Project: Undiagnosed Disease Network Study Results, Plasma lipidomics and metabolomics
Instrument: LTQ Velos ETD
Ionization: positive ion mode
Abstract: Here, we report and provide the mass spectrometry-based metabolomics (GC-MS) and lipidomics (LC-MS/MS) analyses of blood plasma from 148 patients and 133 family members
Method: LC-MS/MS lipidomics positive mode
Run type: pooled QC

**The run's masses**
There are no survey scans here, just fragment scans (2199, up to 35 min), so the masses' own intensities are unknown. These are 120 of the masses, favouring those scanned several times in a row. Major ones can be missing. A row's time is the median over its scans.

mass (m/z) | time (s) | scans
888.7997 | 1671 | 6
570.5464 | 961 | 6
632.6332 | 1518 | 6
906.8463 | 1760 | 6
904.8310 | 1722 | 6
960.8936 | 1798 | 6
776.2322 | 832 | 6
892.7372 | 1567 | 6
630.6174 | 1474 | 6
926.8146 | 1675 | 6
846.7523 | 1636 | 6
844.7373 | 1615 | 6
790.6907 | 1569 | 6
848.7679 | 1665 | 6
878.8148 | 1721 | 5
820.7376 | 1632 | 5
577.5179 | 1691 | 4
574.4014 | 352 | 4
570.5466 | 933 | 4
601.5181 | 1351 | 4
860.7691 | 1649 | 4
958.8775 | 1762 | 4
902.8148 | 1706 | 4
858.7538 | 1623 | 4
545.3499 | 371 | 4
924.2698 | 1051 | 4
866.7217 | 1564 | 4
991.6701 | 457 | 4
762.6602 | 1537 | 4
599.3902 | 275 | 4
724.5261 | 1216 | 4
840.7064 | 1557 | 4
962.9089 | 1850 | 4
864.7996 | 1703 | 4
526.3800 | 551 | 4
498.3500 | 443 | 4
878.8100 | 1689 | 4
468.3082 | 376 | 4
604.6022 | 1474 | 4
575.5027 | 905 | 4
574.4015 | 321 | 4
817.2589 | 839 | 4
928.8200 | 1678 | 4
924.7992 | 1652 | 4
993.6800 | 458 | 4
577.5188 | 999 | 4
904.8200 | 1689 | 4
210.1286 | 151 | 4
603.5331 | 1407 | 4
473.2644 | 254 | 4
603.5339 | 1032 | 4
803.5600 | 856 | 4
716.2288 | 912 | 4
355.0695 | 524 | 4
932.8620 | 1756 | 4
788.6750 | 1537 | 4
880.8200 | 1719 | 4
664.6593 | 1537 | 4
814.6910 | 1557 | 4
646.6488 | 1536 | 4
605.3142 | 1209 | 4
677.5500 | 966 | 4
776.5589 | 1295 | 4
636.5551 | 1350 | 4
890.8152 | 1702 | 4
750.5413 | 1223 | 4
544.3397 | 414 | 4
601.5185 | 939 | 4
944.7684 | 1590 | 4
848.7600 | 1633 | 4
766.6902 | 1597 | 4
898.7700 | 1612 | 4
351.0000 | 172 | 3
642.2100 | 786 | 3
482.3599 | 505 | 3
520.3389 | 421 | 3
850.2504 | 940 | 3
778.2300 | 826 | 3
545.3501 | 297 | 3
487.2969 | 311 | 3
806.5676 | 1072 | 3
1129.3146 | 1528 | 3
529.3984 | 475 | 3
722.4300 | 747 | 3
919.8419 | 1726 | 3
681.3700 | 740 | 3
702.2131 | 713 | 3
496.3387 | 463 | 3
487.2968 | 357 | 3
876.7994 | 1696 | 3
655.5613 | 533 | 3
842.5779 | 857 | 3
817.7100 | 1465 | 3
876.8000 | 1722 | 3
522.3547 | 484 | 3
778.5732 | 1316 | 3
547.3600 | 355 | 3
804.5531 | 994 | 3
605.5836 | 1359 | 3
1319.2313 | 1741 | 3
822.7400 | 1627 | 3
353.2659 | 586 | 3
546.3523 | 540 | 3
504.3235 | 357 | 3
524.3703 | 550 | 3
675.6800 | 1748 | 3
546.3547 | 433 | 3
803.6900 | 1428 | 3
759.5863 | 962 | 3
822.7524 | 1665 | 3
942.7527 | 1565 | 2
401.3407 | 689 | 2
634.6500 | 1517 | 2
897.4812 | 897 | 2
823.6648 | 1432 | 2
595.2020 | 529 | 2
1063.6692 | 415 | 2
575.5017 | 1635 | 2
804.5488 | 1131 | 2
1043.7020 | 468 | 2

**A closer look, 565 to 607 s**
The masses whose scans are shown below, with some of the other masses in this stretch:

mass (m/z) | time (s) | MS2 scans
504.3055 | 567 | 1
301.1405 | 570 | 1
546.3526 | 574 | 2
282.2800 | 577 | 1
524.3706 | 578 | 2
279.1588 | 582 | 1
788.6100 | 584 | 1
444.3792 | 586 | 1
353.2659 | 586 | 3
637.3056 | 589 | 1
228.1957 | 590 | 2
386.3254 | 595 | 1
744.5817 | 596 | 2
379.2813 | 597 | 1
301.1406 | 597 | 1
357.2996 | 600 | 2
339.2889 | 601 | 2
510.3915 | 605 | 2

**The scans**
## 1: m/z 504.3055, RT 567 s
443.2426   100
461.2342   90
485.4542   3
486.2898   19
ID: Ion formula probably C23H48NNaO7P+. A better scan would help confirm this.

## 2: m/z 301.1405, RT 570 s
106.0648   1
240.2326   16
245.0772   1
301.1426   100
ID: Ion formula probably C16H22NaO4+.

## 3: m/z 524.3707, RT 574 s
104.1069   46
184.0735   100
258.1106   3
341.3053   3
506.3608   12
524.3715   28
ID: Level 3: LPC 18:0 | C26H54NO7P | [M+H]+. The spectrum gives chain length, not branching or attachment site.
Fragment ions:
m/z 104.1069 C5H14NO+
m/z 184.0735 C5H15NO4P+
m/z 506.3608 C26H53NO6P+ loss of H2O
m/z 524.3715 C26H55NO7P+ precursor

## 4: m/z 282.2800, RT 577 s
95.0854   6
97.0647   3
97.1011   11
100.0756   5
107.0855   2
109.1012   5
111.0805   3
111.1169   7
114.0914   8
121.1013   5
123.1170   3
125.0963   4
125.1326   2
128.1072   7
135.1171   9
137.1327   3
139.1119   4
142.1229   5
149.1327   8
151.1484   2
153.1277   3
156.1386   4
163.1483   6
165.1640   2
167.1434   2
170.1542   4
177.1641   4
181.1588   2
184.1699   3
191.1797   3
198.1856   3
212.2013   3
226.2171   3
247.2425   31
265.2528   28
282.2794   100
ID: A weak lead: FA 18:1 amide, C18H35NO, [M+H]+. (p = 0.53).
Fragment ions:
m/z 95.0854 C7H11+ loss of C11H25NO
m/z 97.0647 C6H9O+ loss of C12H27N
m/z 97.1011 C7H13+ loss of C11H23NO
m/z 100.0756 C5H10NO+ loss of C13H26
m/z 107.0855 C8H11+
m/z 109.1012 C8H13+ loss of C10H23NO
m/z 111.0805 C7H11O+ loss of C11H25N
m/z 111.1169 C8H15+ loss of C10H21NO
m/z 114.0914 C6H12NO+ loss of C12H24
m/z 121.1013 C9H13+
m/z 123.1170 C9H15+ loss of C9H21NO
m/z 125.0963 C8H13O+ loss of C10H23N
m/z 125.1326 C9H17+ loss of C9H19NO
m/z 128.1072 C7H14NO+ loss of C11H22
m/z 135.1171 C10H15+
m/z 137.1327 C10H17+ loss of C8H19NO
m/z 139.1119 C9H15O+ loss of C9H21N
m/z 142.1229 C8H16NO+ loss of C10H20
m/z 149.1327 C11H17+
m/z 151.1484 C11H19+ loss of C7H17NO
m/z 153.1277 C10H17O+ loss of C8H19N
m/z 156.1386 C9H18NO+ loss of C9H18
m/z 165.1640 C12H21+ loss of C6H15NO
m/z 167.1434 C11H19O+ loss of C7H17N
m/z 170.1542 C10H20NO+ loss of C8H16
m/z 181.1588 C12H21O+ loss of C6H15N
m/z 184.1699 C11H22NO+ loss of C7H14
m/z 198.1856 C12H24NO+ loss of C6H12
m/z 212.2013 C13H26NO+ loss of C5H10
m/z 226.2171 C14H28NO+ loss of C4H8
m/z 247.2425 C18H31+ loss of H2O + NH3
m/z 265.2528 C18H33O+ loss of NH3
m/z 282.2794 C18H36NO+ precursor

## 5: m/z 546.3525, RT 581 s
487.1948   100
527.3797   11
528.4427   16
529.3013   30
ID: Comes out with scan 3, and together they fit one molecule, C26H54NO7P, as [M+H]+ there and [M+Na]+ here. So this ion is probably C26H54NNaO7P+.

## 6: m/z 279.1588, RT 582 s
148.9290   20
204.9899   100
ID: Ion formula probably C16H23O4+. Some main peaks are unassigned, so the spectrum may be mixed.

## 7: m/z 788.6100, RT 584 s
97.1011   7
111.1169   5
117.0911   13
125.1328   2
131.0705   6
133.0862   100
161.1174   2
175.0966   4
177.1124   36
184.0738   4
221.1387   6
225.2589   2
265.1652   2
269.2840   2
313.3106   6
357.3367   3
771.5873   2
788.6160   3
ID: Tentatively CCCCCCCCCCCCCCCCOCCOCCOCCOCCOCCOCCOCCOCCOCCOCCOCCOCCO or a related isomer (C40H82O13, [M+NH4]+). (p = 0.58). Class: Organooxygen compounds.
Fragment ions:
m/z 97.1011 C7H13+
m/z 111.1169 C8H15+
m/z 117.0911 C6H13O2+
m/z 131.0705 C6H11O3+
m/z 133.0862 C6H13O3+
m/z 175.0966 C8H15O4+
m/z 177.1124 C8H17O4+
m/z 221.1387 C10H21O5+
m/z 313.3106 C20H41O2+
m/z 788.6160 C40H86NO13+ precursor

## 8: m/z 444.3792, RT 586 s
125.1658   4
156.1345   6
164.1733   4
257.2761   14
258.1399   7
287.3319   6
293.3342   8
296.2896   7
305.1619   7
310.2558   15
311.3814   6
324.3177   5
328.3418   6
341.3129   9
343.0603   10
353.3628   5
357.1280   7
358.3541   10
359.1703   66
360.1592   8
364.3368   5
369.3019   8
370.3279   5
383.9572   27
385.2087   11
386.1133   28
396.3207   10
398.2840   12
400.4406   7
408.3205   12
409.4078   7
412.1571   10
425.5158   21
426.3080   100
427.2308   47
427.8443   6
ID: Likely siloxane background ion. A better scan would help confirm this. (p = 0.93)

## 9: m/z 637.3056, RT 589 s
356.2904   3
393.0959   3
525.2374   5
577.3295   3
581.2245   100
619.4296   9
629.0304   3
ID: Ion formula probably C33H51O8P2+. A better scan would help confirm this. Some main peaks are unassigned, so the spectrum may be mixed.

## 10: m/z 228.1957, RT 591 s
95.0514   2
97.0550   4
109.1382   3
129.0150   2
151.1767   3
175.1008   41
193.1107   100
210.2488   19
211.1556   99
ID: Ion formula probably C13H26NO2+. A better scan would help confirm this. Some main peaks are unassigned, so the spectrum may be mixed.

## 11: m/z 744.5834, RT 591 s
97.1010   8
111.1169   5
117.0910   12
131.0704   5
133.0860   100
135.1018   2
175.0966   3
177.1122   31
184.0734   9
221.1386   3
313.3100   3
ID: Tentatively CCCCCCCCCCCCCCCCOCCOCCOCCOCCOCCOCCOCCOCCOCCOCCOCCO or a related isomer (C38H78O12, [M+NH4]+). (p = 0.62). Class: Organooxygen compounds.
Fragment ions:
m/z 97.1010 C7H13+
m/z 111.1169 C8H15+
m/z 117.0910 C6H13O2+
m/z 131.0704 C6H11O3+
m/z 133.0860 C6H13O3+
m/z 177.1122 C8H17O4+

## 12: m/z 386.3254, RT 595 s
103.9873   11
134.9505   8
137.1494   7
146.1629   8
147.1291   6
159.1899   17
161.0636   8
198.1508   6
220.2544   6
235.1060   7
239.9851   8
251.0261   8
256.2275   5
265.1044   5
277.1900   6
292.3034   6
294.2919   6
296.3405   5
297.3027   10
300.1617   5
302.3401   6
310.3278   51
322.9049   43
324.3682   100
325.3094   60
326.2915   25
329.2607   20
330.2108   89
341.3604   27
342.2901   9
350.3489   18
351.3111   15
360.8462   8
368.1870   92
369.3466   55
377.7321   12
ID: Ion formula probably C22H44NO4+. Some main peaks are unassigned, so the spectrum may be mixed.

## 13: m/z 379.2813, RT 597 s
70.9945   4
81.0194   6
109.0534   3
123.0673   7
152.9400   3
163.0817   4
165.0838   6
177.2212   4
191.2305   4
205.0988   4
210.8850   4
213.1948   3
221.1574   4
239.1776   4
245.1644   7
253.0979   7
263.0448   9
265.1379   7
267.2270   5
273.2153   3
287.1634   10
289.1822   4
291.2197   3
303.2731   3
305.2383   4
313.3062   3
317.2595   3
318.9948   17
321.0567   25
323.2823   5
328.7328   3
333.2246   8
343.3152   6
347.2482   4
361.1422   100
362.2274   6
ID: Ion formula C21H40NaO4+; adduct and structure open. Another ion of the same compound would help confirm this. Some main peaks are unassigned, so the spectrum may be mixed.

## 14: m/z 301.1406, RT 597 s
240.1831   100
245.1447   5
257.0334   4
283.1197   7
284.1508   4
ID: Ion formula C16H22NaO4+; adduct and structure open. Another ion of the same compound would help confirm this. Some main peaks are unassigned, so the spectrum may be mixed.

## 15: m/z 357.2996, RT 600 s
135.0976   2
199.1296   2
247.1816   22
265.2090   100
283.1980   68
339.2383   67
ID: Ion formula C21H41O4+; adduct and structure open. A better scan would help confirm this. Some main peaks are unassigned, so the spectrum may be mixed.

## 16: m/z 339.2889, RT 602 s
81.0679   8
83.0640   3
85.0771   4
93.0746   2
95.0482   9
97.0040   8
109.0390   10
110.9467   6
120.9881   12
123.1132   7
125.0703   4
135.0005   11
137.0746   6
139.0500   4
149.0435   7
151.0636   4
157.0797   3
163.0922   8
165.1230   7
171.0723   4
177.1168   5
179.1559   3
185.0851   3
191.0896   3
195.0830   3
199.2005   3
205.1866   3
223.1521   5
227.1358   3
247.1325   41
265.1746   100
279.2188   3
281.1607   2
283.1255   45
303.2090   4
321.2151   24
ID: Ion formula C21H39O3+; adduct and structure open. A better scan would help confirm this. Some main peaks are unassigned, so the spectrum may be mixed.

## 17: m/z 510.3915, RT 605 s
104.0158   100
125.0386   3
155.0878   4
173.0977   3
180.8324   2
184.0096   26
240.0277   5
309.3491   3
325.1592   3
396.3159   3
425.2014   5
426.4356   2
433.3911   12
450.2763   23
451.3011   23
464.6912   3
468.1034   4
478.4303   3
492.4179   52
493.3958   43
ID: Ion formula probably C26H57NO6P+. Some main peaks are unassigned, so the spectrum may be mixed.

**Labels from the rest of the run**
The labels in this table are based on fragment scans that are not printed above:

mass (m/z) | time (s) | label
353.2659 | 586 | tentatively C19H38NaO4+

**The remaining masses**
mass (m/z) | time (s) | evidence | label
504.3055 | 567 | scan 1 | tentatively C23H48NNaO7P+
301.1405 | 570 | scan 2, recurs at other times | tentatively C16H22NaO4+ (perhaps background, or a peak's tail)
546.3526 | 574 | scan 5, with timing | probably [M+Na]+ of the molecule that gives 524.3706 (LPC 18:0)
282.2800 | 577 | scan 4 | tentatively FA 18:1 amide, C18H35NO [M+H]+, usually a lab contaminant
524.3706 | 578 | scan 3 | LPC 18:0, C26H54NO7P [M+H]+
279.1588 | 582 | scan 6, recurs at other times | tentatively C16H23O4+ (the spectrum may be mixed) (perhaps background, or a peak's tail)
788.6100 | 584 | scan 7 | tentatively CCCCCCCCCCCCCCCCOCCOCCOCCOCCOCCOCCOCCOCCOCCOCCOCCOCCO or an isomer, C40H82O13 [M+NH4]+, usually a lab contaminant
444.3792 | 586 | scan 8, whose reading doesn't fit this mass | unlabelled
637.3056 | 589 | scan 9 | tentatively C33H51O8P2+ (the spectrum may be mixed)
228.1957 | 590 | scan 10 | tentatively C13H26NO2+ (the spectrum may be mixed)
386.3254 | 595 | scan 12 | tentatively C22H44NO4+ (the spectrum may be mixed)
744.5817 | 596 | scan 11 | tentatively CCCCCCCCCCCCCCCCOCCOCCOCCOCCOCCOCCOCCOCCOCCOCCOCCO or an isomer, C38H78O12 [M+NH4]+, usually a lab contaminant
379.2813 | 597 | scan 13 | probably C21H40NaO4+ (the spectrum may be mixed)
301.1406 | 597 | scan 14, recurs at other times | probably C16H22NaO4+ (the spectrum may be mixed) (perhaps background, or a peak's tail)
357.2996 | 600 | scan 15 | probably C21H41O4+ (the spectrum may be mixed)
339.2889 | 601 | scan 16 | probably C21H39O3+ (the spectrum may be mixed)
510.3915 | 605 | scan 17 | tentatively C26H57NO6P+ (the spectrum may be mixed)

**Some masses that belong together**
- At 578 s, 2 masses probably come from one molecule, LPC 18:0 (C26H54NO7P): 524.3706 [M+H]+ and 546.3526 [M+Na]+.